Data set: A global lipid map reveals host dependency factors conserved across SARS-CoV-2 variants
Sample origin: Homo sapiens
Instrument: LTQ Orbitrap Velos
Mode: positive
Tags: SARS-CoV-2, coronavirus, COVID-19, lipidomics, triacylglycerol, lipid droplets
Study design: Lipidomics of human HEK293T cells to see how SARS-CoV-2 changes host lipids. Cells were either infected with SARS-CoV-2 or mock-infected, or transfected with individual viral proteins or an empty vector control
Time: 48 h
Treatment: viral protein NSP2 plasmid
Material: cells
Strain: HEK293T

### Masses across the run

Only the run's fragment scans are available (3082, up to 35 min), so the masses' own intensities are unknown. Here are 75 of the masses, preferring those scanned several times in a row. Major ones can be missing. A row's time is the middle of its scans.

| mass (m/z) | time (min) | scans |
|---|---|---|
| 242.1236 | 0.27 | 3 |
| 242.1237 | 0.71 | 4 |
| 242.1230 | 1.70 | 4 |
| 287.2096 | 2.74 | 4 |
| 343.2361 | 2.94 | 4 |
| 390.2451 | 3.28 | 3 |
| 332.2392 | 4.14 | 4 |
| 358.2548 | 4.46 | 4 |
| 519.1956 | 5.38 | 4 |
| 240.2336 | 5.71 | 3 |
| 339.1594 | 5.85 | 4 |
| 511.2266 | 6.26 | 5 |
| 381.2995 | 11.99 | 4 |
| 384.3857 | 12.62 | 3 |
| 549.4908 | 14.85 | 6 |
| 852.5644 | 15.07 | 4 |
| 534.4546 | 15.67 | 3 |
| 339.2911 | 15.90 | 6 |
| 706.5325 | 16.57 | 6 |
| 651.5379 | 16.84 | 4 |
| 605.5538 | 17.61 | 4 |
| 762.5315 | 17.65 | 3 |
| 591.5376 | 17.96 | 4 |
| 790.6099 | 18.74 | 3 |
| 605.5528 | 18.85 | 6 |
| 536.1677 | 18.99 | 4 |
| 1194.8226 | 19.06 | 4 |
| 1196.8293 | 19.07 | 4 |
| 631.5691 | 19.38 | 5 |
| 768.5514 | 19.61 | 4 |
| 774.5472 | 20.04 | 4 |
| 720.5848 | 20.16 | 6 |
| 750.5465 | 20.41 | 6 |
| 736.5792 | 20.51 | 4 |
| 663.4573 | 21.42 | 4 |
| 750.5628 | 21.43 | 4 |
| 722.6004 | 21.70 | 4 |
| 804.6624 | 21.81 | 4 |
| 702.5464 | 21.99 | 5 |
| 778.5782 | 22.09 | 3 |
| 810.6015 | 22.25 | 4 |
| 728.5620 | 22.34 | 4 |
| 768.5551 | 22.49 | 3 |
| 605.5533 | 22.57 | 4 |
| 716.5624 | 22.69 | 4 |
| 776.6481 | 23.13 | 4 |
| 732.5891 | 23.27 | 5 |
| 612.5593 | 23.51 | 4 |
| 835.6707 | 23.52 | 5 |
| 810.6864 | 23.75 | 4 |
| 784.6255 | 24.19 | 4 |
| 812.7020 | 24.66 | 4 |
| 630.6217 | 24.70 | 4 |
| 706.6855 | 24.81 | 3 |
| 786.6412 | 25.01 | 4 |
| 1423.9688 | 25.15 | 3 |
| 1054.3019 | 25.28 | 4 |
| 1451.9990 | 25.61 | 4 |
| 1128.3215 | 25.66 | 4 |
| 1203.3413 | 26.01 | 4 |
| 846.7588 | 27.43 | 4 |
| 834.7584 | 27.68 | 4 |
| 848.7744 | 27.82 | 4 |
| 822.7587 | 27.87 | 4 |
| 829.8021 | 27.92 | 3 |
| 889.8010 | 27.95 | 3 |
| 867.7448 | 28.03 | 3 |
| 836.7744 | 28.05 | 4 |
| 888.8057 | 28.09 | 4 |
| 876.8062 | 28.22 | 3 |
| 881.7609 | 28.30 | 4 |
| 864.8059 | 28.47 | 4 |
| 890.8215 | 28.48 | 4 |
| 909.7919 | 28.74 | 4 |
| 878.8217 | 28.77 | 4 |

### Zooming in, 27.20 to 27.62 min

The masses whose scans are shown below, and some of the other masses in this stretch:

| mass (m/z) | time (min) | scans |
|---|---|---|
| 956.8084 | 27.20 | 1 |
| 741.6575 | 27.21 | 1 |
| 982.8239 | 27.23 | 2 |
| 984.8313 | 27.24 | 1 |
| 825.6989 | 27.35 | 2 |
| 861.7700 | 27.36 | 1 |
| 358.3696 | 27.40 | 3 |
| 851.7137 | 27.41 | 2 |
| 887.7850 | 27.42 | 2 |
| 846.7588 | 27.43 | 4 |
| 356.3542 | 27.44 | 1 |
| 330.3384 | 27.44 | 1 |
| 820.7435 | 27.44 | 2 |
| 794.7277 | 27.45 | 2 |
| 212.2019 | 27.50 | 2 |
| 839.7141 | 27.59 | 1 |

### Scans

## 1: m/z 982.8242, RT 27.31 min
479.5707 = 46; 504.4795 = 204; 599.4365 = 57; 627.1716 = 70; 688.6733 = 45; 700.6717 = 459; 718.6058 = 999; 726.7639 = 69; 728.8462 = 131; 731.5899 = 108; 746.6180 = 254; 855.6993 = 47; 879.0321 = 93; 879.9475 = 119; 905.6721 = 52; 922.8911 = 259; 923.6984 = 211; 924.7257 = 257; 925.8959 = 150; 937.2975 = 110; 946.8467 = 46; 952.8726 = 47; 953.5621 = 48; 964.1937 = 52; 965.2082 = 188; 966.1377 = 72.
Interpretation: Tentative composition C58H113NO8P+. This ion alone may not settle the call.

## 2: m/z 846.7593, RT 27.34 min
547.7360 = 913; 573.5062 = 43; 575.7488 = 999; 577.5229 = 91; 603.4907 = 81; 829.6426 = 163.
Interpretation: Tentative composition C53H100NO6+.

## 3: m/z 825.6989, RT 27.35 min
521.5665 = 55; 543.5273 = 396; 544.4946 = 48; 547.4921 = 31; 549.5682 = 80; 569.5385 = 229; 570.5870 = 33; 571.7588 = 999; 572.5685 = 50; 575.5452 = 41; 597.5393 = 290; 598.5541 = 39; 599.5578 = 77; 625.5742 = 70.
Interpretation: Composition C51H94NaO6+; not identified further. This scan alone may not settle the call. Much of the strong signal is not assigned to this ion.

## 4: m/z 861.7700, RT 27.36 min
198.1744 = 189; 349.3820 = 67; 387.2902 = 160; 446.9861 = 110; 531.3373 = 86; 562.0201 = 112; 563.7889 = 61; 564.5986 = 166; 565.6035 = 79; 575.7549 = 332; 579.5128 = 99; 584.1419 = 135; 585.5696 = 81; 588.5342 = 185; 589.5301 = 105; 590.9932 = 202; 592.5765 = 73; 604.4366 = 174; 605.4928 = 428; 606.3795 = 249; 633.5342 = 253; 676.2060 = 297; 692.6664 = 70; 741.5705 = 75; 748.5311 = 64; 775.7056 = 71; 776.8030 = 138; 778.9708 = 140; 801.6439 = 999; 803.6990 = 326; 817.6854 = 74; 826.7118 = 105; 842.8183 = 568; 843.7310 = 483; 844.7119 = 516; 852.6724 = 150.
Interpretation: Tentative composition C53H101N2O6+. This ion alone may not settle the call.

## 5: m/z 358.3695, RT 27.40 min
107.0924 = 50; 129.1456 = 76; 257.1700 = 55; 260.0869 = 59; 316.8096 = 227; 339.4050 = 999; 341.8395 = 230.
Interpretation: Tentative composition C22H48NO2+.

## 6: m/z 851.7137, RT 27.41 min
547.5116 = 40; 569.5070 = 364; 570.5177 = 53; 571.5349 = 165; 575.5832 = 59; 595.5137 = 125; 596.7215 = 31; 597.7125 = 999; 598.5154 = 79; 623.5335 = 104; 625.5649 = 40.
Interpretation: Composition C53H96NaO6+; not identified further. This scan alone may not settle the call.

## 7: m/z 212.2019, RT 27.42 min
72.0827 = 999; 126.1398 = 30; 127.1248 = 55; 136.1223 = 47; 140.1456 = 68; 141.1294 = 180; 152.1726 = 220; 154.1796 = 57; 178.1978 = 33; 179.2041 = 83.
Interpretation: Tentative composition C13H26NO+. Much of the strong signal is not assigned to this ion.

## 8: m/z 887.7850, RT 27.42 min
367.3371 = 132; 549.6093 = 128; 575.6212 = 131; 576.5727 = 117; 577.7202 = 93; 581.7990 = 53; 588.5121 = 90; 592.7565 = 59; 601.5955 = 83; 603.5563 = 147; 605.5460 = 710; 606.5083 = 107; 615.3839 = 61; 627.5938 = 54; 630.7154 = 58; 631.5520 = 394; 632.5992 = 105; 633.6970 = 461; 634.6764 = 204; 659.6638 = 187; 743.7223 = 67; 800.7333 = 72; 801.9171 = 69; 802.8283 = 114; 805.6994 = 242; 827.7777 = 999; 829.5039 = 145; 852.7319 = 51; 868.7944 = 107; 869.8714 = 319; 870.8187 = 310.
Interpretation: Tentative composition C55H103N2O6+. This ion alone may not settle the call.

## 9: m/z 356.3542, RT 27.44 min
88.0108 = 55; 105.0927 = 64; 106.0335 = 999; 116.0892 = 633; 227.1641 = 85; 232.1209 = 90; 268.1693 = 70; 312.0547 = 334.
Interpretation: Composition C22H46NO2+; not identified further. Much of the strong signal is not assigned to this ion.

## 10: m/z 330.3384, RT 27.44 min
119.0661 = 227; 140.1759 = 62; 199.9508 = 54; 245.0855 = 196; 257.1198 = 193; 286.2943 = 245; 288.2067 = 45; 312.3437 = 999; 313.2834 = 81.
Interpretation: Tentative composition C20H44NO2+. Much of the strong signal is not assigned to this ion.

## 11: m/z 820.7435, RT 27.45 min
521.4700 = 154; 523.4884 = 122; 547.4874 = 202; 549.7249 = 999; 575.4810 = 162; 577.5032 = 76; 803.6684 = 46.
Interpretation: Tentative composition C51H98NO6+.

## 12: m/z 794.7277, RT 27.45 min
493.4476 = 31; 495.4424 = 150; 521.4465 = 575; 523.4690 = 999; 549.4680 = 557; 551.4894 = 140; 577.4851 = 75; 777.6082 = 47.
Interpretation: Composition C49H96NO6+; not identified further.

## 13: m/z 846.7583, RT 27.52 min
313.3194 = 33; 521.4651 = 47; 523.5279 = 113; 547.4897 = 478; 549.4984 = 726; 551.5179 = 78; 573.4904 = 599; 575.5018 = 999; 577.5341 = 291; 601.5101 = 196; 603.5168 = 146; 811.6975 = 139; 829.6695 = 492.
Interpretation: Composition C53H100NO6+; not identified further.

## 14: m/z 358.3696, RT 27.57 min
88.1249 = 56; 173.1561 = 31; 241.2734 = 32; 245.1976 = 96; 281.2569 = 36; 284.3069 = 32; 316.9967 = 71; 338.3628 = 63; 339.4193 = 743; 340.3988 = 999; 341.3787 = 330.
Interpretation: Tentative composition C22H48NO2+. Much of the strong signal is not assigned to this ion.

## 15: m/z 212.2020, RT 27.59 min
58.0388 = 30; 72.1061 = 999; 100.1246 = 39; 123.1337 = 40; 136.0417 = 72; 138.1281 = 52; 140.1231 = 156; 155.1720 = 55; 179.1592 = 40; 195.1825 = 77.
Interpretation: Tentative composition C13H26NO+. Much of the strong signal is not assigned to this ion.

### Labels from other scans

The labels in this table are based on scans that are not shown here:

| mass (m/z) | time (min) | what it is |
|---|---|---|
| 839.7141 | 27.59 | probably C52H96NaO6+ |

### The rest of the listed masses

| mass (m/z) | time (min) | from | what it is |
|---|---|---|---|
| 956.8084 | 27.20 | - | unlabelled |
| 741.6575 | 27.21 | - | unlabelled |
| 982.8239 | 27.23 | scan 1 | tentatively C58H113NO8P+ |
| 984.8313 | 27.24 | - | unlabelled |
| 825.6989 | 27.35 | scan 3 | probably C51H94NaO6+ (the spectrum may be mixed) |
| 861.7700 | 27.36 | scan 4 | tentatively C53H101N2O6+ |
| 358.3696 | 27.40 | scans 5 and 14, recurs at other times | tentatively C22H48NO2+ (perhaps background, or a peak's tail) |
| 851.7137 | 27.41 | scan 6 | probably C53H96NaO6+ |
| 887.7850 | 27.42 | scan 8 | tentatively C55H103N2O6+ |
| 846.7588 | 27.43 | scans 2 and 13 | tentatively C53H100NO6+ |
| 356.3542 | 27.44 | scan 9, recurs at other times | probably C22H46NO2+ (the spectrum may be mixed) (perhaps background, or a peak's tail) |
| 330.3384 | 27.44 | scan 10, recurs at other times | tentatively C20H44NO2+ (the spectrum may be mixed) (perhaps background, or a peak's tail) |
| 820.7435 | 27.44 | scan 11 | tentatively C51H98NO6+ |
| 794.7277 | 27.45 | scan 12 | probably C49H96NO6+ |
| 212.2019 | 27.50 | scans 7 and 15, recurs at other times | tentatively C13H26NO+ (the spectrum may be mixed) (perhaps background, or a peak's tail) |